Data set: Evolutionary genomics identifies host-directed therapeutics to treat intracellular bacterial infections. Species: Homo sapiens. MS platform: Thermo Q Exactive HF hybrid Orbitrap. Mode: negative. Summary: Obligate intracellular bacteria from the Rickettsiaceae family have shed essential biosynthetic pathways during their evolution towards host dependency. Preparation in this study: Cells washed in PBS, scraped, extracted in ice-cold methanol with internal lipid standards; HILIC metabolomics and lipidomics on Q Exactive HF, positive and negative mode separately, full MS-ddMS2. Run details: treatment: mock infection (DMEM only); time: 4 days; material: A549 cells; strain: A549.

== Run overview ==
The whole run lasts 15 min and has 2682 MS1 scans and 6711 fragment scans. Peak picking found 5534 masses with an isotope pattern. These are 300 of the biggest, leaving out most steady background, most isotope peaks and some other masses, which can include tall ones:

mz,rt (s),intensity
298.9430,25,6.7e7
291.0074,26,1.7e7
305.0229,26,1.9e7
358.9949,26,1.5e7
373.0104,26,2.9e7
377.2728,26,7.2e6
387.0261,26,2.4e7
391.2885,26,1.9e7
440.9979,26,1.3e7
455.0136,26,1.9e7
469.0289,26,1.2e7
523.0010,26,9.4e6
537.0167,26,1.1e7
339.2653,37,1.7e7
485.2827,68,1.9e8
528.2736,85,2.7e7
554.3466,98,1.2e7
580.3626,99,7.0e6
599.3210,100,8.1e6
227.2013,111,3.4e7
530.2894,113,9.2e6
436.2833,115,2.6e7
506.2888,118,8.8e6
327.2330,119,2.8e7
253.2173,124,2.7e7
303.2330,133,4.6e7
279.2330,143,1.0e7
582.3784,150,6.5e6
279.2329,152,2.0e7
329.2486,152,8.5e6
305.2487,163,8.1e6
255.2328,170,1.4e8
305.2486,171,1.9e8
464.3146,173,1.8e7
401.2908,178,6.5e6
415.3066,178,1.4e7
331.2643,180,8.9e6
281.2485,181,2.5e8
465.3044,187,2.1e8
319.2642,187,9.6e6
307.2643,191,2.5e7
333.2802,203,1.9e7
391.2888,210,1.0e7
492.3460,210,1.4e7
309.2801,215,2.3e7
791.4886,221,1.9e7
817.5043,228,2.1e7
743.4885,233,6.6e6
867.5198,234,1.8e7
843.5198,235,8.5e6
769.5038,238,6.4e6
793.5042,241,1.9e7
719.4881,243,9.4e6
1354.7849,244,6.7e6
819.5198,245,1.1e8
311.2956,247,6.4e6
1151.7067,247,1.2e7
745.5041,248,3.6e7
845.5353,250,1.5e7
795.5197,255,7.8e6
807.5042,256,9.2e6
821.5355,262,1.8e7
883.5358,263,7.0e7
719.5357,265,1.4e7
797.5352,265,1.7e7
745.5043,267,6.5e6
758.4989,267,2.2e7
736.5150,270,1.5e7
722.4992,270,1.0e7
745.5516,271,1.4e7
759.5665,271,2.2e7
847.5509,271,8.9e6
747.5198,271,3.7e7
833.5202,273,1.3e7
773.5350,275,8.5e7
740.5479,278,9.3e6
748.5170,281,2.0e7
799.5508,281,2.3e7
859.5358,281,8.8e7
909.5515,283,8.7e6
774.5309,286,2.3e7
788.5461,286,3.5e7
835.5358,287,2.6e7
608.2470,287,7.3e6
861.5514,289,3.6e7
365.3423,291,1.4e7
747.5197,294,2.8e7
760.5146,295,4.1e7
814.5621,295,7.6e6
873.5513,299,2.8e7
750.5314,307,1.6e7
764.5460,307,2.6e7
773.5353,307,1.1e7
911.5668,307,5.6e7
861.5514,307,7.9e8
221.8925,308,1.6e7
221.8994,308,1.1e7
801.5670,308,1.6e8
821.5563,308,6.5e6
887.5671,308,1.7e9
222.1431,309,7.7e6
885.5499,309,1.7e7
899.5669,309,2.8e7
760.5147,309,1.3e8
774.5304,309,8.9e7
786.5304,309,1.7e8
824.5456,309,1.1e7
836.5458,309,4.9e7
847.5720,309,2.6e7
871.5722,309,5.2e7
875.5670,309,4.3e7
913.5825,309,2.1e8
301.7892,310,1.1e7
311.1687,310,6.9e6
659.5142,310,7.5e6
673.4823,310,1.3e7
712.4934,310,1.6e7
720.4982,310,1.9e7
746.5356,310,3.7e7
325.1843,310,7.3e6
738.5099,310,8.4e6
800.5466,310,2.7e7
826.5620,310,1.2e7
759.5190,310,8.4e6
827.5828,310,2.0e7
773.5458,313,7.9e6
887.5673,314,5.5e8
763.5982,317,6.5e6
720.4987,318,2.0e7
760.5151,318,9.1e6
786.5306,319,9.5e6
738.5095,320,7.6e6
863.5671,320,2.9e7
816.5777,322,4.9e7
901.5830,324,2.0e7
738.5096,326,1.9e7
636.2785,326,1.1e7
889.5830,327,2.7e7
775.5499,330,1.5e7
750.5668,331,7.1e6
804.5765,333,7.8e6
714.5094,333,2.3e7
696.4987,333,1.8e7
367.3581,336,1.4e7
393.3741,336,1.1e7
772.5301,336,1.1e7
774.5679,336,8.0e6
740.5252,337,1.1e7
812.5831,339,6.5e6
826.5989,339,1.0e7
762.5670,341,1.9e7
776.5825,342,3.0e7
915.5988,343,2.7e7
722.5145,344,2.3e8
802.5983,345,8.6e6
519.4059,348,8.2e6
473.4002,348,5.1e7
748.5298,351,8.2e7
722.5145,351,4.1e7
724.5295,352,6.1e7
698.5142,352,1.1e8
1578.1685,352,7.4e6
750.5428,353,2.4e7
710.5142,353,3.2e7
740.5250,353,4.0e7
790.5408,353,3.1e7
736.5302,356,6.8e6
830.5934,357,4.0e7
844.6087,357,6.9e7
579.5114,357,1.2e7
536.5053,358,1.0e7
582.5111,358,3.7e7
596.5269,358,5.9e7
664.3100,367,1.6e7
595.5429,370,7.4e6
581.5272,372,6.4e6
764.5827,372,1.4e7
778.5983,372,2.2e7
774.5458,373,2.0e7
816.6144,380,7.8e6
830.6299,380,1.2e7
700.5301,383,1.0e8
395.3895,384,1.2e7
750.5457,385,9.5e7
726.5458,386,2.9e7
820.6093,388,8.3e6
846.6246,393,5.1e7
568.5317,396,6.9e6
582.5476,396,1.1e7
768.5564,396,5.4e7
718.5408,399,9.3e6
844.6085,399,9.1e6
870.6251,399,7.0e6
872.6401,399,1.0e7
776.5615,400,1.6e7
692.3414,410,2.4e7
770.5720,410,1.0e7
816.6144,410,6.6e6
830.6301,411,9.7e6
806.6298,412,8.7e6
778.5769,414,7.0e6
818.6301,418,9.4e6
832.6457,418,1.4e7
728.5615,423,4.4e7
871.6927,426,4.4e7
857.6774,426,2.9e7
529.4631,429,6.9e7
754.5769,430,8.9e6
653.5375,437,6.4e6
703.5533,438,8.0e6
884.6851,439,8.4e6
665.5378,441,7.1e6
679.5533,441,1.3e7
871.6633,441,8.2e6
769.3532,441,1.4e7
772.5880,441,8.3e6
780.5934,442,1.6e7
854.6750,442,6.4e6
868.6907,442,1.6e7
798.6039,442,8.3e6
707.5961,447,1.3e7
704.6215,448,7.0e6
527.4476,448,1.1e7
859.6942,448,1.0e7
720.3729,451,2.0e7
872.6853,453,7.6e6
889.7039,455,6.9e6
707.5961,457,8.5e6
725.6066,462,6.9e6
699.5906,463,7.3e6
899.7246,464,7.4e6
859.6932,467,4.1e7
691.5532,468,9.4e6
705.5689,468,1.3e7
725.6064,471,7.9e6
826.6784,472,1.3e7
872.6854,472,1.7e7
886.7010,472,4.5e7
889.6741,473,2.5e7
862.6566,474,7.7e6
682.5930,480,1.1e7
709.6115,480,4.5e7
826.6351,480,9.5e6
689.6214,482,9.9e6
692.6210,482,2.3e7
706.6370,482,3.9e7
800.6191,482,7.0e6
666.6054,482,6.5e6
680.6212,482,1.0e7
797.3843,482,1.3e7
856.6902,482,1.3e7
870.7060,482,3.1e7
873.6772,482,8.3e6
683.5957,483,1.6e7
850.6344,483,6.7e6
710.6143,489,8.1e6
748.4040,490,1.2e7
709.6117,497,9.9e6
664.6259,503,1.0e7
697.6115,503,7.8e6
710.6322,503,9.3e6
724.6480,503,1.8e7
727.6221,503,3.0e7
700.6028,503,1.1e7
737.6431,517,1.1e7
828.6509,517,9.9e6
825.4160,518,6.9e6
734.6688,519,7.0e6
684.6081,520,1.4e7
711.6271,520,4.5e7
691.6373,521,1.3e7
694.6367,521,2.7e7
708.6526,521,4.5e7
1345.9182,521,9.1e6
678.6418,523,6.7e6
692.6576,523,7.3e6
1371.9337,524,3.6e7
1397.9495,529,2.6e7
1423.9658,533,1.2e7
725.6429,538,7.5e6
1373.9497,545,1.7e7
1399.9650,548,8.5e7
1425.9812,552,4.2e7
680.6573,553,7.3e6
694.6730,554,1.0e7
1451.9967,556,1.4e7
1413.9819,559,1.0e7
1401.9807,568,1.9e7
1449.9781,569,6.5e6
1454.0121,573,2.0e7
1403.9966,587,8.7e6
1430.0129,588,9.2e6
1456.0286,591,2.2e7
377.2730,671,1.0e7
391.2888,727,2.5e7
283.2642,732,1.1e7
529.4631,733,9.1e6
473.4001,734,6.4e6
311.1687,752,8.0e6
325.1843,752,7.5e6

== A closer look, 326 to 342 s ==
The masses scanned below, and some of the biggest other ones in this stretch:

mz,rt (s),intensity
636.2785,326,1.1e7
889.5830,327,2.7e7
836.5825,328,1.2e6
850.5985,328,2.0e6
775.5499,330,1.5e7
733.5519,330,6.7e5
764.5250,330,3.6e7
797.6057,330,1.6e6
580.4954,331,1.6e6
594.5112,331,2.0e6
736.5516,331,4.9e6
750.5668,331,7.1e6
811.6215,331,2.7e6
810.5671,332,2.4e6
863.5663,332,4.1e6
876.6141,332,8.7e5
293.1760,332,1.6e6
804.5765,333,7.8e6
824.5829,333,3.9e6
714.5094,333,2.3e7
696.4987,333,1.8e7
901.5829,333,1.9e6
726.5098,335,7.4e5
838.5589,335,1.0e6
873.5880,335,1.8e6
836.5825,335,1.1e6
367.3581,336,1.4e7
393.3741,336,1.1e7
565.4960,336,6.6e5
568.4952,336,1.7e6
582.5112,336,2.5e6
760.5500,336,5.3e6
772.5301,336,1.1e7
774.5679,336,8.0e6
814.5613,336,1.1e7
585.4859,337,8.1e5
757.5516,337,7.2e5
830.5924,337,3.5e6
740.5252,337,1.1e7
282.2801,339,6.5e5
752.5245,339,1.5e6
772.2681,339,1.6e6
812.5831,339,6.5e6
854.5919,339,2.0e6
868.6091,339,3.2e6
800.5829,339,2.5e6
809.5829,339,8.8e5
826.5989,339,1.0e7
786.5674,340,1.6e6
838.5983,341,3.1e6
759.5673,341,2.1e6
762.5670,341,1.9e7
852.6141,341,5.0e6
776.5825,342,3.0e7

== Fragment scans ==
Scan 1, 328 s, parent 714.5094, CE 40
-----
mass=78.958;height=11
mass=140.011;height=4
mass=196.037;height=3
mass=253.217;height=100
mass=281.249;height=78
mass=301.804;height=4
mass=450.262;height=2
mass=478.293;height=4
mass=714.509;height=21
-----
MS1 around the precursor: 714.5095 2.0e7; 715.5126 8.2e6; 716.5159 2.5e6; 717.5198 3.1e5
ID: Fragments are those of a phosphatidylethanolamine. Mass fits PE 16:1_18:1, C39H74NO8P, as [M-H]-.
Assigned peaks:
140.011 = C2H7NO4P-
253.217 = C16H29O2-
281.249 = C18H33O2-
714.509 = precursor

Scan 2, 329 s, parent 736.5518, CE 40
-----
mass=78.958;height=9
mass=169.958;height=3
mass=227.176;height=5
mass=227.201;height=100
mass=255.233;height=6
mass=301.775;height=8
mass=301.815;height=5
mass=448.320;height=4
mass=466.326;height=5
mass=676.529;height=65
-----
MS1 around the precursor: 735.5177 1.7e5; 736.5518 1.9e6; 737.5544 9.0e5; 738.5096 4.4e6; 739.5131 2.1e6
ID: Ion formula C39H79NO9P-; adduct and structure open. Likely class: Glycerophospholipids.
Assigned peaks:
78.958 = O3P-
227.201 = C14H27O2-
255.233 = C16H31O2-
676.529 = C37H75NO7P- loss of C2H4O2

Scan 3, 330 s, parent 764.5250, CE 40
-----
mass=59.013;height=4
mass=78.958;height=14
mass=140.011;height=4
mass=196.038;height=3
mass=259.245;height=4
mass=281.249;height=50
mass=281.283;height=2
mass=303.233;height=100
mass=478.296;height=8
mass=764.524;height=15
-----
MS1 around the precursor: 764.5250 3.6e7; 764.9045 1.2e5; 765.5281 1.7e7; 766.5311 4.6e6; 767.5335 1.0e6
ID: Level 3: PE 18:1_20:4 | C43H76NO8P | [M-H]-.
Assigned peaks:
140.011 = C2H7NO4P-
281.249 = C18H33O2-
303.233 = C20H31O2-
764.524 = precursor

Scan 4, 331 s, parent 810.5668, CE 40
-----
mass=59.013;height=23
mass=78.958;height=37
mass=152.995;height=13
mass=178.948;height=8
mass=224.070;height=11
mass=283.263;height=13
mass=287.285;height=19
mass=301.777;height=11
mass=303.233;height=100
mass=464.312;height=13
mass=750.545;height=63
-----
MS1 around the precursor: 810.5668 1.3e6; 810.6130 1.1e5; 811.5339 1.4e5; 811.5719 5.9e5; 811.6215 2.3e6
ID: Ion formula C45H81NO9P-; adduct and structure open. Likely class: Glycerophospholipids.
Assigned peaks:
78.958 = O3P-
152.995 = C3H6O5P-
283.263 = C18H35O2-
303.233 = C20H31O2-
750.545 = C43H77NO7P- loss of C2H4O2

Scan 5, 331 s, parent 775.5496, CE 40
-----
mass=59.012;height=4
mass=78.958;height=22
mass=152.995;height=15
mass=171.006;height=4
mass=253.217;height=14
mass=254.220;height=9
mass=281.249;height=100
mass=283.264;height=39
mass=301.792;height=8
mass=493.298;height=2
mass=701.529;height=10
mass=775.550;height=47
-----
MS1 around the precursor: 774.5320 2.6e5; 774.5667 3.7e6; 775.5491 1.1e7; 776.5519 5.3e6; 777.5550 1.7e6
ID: Level 3: PG 18:0_18:1 | C42H81O10P | [M-H]-.
Assigned peaks:
152.995 = C3H6O5P-
253.217 = C16H29O2-
281.249 = C18H33O2-
283.264 = C18H35O2-
775.550 = precursor

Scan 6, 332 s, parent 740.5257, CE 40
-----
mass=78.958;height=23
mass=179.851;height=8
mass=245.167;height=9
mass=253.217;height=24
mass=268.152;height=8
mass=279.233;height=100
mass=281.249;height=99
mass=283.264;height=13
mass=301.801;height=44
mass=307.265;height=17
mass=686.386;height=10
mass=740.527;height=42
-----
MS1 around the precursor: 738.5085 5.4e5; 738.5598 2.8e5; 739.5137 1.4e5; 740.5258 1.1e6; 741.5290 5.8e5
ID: Ion C41H75NO8P-, likely [M-H]- of C41H76NO8P; structure open.
Assigned peaks:
78.958 = O3P-
253.217 = C16H29O2-
279.233 = C18H31O2-
281.249 = C18H33O2-
283.264 = C18H35O2-
740.527 = precursor

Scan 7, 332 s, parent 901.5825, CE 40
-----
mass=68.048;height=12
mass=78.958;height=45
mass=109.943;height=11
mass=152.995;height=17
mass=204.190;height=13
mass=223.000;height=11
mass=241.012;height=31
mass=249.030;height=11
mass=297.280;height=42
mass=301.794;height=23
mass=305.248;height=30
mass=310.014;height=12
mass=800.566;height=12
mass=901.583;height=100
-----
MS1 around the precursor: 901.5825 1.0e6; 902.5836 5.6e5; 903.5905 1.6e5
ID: Lipid: PI 19:0_20:3 (C48H87O13P, [M-H]-).
Assigned peaks:
152.995 = C3H6O5P-
241.012 = C6H10O8P-
297.280 = C19H37O2-
305.248 = C20H33O2-
901.583 = precursor

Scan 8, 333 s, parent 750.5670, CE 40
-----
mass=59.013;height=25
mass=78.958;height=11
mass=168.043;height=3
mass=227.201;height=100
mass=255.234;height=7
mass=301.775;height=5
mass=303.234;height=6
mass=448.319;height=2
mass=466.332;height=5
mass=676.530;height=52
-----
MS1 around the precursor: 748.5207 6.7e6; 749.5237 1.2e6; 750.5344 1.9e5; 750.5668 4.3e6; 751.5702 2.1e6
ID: Ion C40H81NO9P-, likely [M+CH3COO]- of C38H78NO7P; structure open. Likely class: Glycerophospholipids.
Assigned peaks:
227.201 = C14H27O2-
255.234 = C16H31O2-
303.234 = C20H31O2-

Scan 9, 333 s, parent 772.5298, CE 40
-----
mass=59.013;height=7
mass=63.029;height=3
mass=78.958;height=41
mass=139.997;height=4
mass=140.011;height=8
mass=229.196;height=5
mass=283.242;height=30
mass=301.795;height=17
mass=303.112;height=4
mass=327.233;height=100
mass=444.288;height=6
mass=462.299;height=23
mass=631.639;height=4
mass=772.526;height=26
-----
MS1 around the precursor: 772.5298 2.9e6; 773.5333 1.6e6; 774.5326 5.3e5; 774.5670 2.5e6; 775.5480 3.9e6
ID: Ion C45H75NO7P-, likely [M-H]- of C45H76NO7P; structure open.
Assigned peaks:
140.011 = C2H7NO4P-
229.196 = C17H25-
283.242 = C21H31-
327.233 = C22H31O2-
444.288 = C23H43NO5P-
462.299 = C23H45NO6P-
772.526 = precursor

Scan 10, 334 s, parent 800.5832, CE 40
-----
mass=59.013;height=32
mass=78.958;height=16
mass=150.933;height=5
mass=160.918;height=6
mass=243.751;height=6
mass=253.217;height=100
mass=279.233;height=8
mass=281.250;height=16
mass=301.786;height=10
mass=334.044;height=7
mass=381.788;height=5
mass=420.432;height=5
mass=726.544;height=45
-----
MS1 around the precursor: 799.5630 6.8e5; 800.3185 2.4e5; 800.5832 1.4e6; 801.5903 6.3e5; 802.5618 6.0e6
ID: Ion C44H83NO9P-, likely [M+CH3COO]- of C42H80NO7P; structure open. Likely class: Glycerophospholipids.
Assigned peaks:
78.958 = O3P-
253.217 = C16H29O2-
279.233 = C18H31O2-
726.544 = C41H77NO7P- loss of C3H6O2

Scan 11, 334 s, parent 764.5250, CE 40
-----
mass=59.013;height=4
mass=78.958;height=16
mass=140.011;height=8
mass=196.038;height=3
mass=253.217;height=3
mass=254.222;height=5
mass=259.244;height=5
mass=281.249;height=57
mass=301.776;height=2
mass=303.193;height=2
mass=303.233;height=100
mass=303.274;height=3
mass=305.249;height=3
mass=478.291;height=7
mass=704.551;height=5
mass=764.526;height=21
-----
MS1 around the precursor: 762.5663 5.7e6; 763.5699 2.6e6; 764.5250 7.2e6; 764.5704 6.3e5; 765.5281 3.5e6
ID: The fragments point to phosphatidylethanolamine: PE 18:1_20:4, C43H76NO8P, [M-H]-.
Assigned peaks:
140.011 = C2H7NO4P-
259.244 = C19H31-
281.249 = C18H33O2-
303.233 = C20H31O2-
764.526 = precursor

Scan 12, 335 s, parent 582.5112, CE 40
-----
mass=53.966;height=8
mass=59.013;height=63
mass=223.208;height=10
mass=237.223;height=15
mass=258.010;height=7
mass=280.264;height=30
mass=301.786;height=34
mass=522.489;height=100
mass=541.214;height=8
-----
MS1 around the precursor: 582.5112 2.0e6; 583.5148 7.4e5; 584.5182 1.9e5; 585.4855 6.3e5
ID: Ion formula C35H68NO5-; adduct and structure open.
Assigned peaks:
237.223 = C16H29O-
280.264 = C18H34NO-
522.489 = C33H64NO3- loss of C2H4O2

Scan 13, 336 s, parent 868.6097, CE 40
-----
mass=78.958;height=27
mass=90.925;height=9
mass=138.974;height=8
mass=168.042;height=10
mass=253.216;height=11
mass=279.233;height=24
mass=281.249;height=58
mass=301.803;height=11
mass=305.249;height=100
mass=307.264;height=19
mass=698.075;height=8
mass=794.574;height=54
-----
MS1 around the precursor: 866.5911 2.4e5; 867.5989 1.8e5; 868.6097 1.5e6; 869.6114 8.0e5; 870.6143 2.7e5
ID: Level 3: PC 18:1_20:3 | C46H84NO8P | [M+CH3COO]-.
Assigned peaks:
168.042 = C4H11NO4P-
279.233 = C18H31O2-
281.249 = C18H33O2-
305.249 = C20H33O2-
307.264 = C20H35O2-

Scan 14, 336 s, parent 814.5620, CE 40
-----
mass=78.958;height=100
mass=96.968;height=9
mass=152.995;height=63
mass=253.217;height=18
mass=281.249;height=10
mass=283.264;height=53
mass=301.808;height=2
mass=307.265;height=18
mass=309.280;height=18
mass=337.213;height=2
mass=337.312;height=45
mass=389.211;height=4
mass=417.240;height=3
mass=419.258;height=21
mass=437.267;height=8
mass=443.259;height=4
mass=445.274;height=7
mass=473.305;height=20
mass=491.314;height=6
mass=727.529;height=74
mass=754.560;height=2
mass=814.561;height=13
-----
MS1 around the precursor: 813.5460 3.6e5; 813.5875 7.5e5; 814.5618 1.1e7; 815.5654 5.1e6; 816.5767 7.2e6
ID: [M-H]- of PS 38:2, C44H82NO10P (rule-based lipid annotation). Only the total of carbons and double bonds is known.
Assigned peaks:
152.995 = C3H6O5P-
253.217 = C16H29O2-
281.249 = C18H33O2-
283.264 = C18H35O2-
309.280 = C20H37O2-
337.312 = C22H41O2-
419.258 = C28H35O3-
437.267 = C21H42O7P-
445.274 = C30H37O3-
473.305 = C25H46O6P-
491.314 = C25H48O7P-
727.529 = C41H76O8P- loss of C3H5NO2
814.561 = precursor

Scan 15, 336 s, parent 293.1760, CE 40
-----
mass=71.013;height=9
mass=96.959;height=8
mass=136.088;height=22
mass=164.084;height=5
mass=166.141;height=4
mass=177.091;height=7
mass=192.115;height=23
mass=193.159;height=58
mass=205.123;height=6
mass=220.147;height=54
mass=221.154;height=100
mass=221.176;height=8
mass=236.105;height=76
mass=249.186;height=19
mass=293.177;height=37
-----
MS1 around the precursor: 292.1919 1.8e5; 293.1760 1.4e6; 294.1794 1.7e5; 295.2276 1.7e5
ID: Formula only (level 4): ion C17H25O4-; adduct uncertain.
Assigned peaks:
177.091 = C11H13O2-
192.115 = C12H16O2-•
193.159 = C13H21O-
205.123 = C13H17O2- loss of C4H8O2
220.147 = C14H20O2-•
221.154 = C14H21O2- loss of C3H4O2
236.105 = C13H16O4-•
249.186 = C16H25O2- loss of CO2
293.177 = precursor

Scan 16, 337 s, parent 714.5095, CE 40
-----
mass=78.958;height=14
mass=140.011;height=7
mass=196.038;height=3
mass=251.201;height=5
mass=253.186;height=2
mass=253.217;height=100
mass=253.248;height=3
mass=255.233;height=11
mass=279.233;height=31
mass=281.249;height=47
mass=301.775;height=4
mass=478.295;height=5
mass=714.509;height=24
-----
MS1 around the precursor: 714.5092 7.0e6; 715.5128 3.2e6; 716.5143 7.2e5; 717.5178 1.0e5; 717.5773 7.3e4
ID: Level 3: PE 16:1_18:1 | C39H74NO8P | [M-H]-. Chain lengths come from the fragments; sn-positions and double-bond positions are open.
Assigned peaks:
140.011 = C2H7NO4P-
251.201 = C16H27O2-
253.217 = C16H29O2-
255.233 = C16H31O2-
279.233 = C18H31O2-
281.249 = C18H33O2-
478.295 = C23H45NO7P-
714.509 = precursor

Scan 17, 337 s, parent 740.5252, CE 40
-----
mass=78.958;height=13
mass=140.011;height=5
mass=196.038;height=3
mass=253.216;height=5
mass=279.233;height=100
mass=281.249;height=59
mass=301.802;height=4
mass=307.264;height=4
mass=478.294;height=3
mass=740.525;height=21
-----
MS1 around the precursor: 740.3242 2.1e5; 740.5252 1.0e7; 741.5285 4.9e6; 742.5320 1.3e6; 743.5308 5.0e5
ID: Fragments are those of a phosphatidylethanolamine. Mass fits PE 18:1_18:2, C41H76NO8P, as [M-H]-.
Assigned peaks:
140.011 = C2H7NO4P-
253.216 = C16H29O2-
279.233 = C18H31O2-
281.249 = C18H33O2-
740.525 = precursor

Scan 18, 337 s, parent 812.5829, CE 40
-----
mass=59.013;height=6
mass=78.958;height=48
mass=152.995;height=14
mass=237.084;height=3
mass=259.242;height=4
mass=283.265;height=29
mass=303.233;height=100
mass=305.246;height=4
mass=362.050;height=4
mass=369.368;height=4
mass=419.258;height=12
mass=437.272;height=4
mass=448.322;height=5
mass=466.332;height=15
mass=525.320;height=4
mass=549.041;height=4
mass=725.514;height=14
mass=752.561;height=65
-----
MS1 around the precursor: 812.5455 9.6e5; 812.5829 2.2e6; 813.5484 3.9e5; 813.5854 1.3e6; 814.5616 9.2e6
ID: Ion C45H83NO9P-, likely [M+HCOO]- of C44H82NO7P; structure open. Likely class: Glycerophospholipids.
Assigned peaks:
152.995 = C3H6O5P-
283.265 = C18H35O2-
303.233 = C20H31O2-
419.258 = C28H35O3-
752.561 = C43H79NO7P- loss of C2H4O2

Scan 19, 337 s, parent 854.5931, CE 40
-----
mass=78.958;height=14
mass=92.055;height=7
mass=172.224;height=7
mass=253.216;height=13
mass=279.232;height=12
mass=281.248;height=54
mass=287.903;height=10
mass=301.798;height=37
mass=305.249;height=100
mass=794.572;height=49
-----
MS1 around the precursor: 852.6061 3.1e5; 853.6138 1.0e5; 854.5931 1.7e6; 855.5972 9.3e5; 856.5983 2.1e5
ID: Comes out with scan 13, and together they fit one molecule, C46H84NO8P, as [M+CH3COO]- there and [M+HCOO]- here. PC 18:1_20:3, C46H84NO8P, [M+HCOO]-; phosphatidylcholine by its class-specific fragments.
Assigned peaks:
253.216 = C16H29O2-
279.232 = C18H31O2-
281.248 = C18H33O2-
305.249 = C20H33O2-
794.572 = C45H81NO8P- loss of C2H4O2

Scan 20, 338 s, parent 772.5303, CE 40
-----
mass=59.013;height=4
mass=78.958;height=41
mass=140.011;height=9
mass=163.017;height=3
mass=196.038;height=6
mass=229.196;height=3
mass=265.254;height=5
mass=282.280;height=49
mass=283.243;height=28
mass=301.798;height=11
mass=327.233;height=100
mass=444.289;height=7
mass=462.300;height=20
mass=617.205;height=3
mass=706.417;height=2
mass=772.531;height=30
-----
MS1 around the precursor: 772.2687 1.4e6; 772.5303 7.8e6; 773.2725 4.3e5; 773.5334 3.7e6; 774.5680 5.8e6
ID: Ion C45H75NO7P-, likely [M-H]- of C45H76NO7P; structure open.
Assigned peaks:
140.011 = C2H7NO4P-
196.038 = C5H11NO5P-
265.254 = C18H33O-
282.280 = C18H36NO-
283.243 = C21H31-
327.233 = C22H31O2-
444.289 = C23H43NO5P-
462.300 = C30H40NO3-
772.531 = precursor

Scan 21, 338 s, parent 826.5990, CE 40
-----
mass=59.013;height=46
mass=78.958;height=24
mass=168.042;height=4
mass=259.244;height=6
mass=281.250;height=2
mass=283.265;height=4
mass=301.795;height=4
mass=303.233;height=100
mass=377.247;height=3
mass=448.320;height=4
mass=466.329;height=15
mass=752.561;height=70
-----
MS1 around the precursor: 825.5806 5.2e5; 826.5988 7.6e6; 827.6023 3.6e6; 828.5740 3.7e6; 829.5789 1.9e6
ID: Elutes with scan 18, and together they fit one molecule, C44H82NO7P, as [M+HCOO]- there and [M+CH3COO]- here. So this ion is probably C46H85NO9P-.
Assigned peaks:
303.233 = C20H31O2-
466.329 = C23H49NO6P-
752.561 = C43H79NO7P- loss of C3H6O2

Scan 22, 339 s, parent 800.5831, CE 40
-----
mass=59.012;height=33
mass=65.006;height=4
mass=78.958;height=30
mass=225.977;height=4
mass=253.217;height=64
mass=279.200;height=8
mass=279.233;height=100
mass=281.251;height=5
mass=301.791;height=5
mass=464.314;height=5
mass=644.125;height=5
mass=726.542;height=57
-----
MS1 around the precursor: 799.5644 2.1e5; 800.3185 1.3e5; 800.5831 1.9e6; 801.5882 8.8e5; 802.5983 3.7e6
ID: Ion C44H83NO9P-, likely [M+CH3COO]- of C42H80NO7P; structure open.
Assigned peaks:
253.217 = C16H29O2-
279.233 = C18H31O2-
464.314 = C23H47NO6P-
726.542 = C41H77NO7P- loss of C3H6O2

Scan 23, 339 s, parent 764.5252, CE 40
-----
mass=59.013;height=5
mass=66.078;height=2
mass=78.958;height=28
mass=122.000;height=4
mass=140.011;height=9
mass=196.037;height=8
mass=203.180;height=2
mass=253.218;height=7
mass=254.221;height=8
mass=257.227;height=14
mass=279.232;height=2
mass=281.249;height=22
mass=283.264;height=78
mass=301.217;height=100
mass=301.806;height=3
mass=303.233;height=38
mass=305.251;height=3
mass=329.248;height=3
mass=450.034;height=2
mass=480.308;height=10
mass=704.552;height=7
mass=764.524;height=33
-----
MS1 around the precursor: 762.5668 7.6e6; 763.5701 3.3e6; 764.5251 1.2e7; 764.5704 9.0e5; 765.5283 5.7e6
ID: phosphatidylethanolamine; PE 18:0_20:5; C43H76NO8P; [M-H]-.
Assigned peaks:
140.011 = C2H7NO4P-
196.037 = C5H11NO5P-
253.218 = C16H29O2-
257.227 = C19H29-
281.249 = C18H33O2-
283.264 = C18H35O2-
301.217 = C20H29O2-
303.233 = C20H31O2-
480.308 = C23H47NO7P-
764.524 = precursor

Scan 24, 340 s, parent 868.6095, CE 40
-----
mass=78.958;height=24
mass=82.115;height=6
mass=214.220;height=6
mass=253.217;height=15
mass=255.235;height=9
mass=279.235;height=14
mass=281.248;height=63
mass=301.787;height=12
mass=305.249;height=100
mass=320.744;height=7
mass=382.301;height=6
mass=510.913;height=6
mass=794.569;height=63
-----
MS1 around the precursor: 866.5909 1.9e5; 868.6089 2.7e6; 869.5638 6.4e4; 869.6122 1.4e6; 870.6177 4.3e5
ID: [M+CH3COO]- of PC 18:1_20:3, C46H84NO8P (rule-based lipid annotation). Double-bond positions are not determined.
Assigned peaks:
78.958 = O3P-
253.217 = C16H29O2-
281.248 = C18H33O2-
305.249 = C20H33O2-
794.569 = C45H81NO8P- loss of C3H6O2

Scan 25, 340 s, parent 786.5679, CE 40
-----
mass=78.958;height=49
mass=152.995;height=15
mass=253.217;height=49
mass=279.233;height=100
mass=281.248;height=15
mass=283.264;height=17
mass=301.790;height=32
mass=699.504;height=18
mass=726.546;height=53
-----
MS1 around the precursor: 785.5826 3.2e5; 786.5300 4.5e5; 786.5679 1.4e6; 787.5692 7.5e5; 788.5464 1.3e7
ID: Elutes with scan 10, and the two masses fit one molecule, C42H80NO7P, as [M+CH3COO]- there and [M+HCOO]- here. So this ion is probably C43H81NO9P-.
Assigned peaks:
152.995 = C3H6O5P-
253.217 = C16H29O2-
279.233 = C18H31O2-
281.248 = C18H33O2-
283.264 = C18H35O2-

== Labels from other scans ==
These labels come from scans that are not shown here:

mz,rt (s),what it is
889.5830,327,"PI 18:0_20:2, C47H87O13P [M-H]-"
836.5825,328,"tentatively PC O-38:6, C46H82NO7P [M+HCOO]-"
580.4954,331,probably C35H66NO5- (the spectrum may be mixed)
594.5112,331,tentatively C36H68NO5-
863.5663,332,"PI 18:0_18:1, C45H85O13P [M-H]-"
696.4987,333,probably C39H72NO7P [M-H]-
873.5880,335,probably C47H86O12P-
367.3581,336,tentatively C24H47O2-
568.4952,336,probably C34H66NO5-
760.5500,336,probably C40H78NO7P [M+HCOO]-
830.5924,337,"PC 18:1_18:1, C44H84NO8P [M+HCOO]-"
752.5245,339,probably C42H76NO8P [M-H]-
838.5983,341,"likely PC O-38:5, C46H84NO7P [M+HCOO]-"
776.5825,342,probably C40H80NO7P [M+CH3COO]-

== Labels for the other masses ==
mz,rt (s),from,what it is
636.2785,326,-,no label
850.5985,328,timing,probably [M+CH3COO]- of the molecule that gives 836.5825 (tentatively PC O-38:6)
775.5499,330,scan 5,"PG 18:0_18:1 or its isomer BMP, C42H81O10P [M-H]-"
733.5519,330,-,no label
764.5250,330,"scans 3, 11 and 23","PE 18:1_20:4, C43H76NO8P [M-H]-"
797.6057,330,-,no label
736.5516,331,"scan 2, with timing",probably [M+HCOO]- of the molecule that gives 750.5668 (C38H78NO7P)
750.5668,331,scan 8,probably C38H78NO7P [M+CH3COO]-
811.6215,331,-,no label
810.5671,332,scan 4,C45H81NO9P-
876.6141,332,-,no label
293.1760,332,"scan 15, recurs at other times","C17H25O4- (perhaps background, or a peak's tail)"
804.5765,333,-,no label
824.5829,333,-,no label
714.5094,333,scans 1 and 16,"PE 16:1_18:1, C39H74NO8P [M-H]-"
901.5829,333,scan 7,"PI 19:0_20:3, C48H87O13P [M-H]-"
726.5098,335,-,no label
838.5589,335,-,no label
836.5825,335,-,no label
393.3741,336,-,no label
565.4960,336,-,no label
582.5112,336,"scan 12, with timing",probably [M+CH3COO]- of the molecule that gives 568.4952 (C33H65NO3)
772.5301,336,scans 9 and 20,probably C45H76NO7P [M-H]-
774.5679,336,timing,probably [M+CH3COO]- of the molecule that gives 760.5500 (C40H78NO7P)
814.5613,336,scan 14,"PS 38:2, C44H82NO10P [M-H]-"
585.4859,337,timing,probably [M+NO3]- of the molecule that gives 568.4952 (C33H65NO3)
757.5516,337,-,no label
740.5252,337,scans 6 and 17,"PE 18:1_18:2, C41H76NO8P [M-H]-"
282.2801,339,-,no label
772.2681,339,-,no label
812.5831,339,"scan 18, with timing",probably [M+HCOO]- of the molecule that gives 826.5989 (C44H82NO7P)
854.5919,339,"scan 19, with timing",probably [M+HCOO]- of the molecule that gives 868.6091 (PC 18:1_20:3)
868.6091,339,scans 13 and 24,"PC 18:1_20:3, C46H84NO8P [M+CH3COO]-"
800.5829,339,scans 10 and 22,probably C42H80NO7P [M+CH3COO]-
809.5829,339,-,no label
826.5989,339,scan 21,probably C44H82NO7P [M+CH3COO]-
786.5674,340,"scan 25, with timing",probably [M+HCOO]- of the molecule that gives 800.5829 (C42H80NO7P)
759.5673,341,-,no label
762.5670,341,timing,probably [M+HCOO]- of the molecule that gives 776.5825 (C40H80NO7P)
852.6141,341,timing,probably [M+CH3COO]- of the molecule that gives 838.5983 (likely PC O-38:5)

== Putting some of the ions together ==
- At 328 s, 2 masses probably come from one molecule, tentatively PC O-38:6 (C46H82NO7P): 836.5825 [M+HCOO]- and 850.5985 [M+CH3COO]-.
- At 331 s, 2 masses probably come from one molecule, C38H78NO7P: 750.5668 [M+CH3COO]- and 736.5516 [M+HCOO]-.
- At 336 s, 2 masses probably come from one molecule, C40H78NO7P: 760.5500 [M+HCOO]- and 774.5679 [M+CH3COO]-.
- At 336 s, 3 masses probably come from one molecule, C33H65NO3: 568.4952 [M+HCOO]-, 582.5112 [M+CH3COO]- and 585.4859 [M+NO3]-.
- At 339 s, 2 masses probably come from one molecule, PC 18:1_20:3 (C46H84NO8P): 868.6091 [M+CH3COO]- and 854.5919 [M+HCOO]-.
- At 339 s, 2 masses probably come from one molecule, C44H82NO7P: 826.5989 [M+CH3COO]- and 812.5831 [M+HCOO]-.
- At 339 s, 2 masses probably come from one molecule, C42H80NO7P: 800.5829 [M+CH3COO]- and 786.5674 [M+HCOO]-.
- At 341 s, 2 masses probably come from one molecule, likely PC O-38:5 (C46H84NO7P): 838.5983 [M+HCOO]- and 852.6141 [M+CH3COO]-.
- At 342 s, 2 masses probably come from one molecule, C40H80NO7P: 776.5825 [M+CH3COO]- and 762.5670 [M+HCOO]-.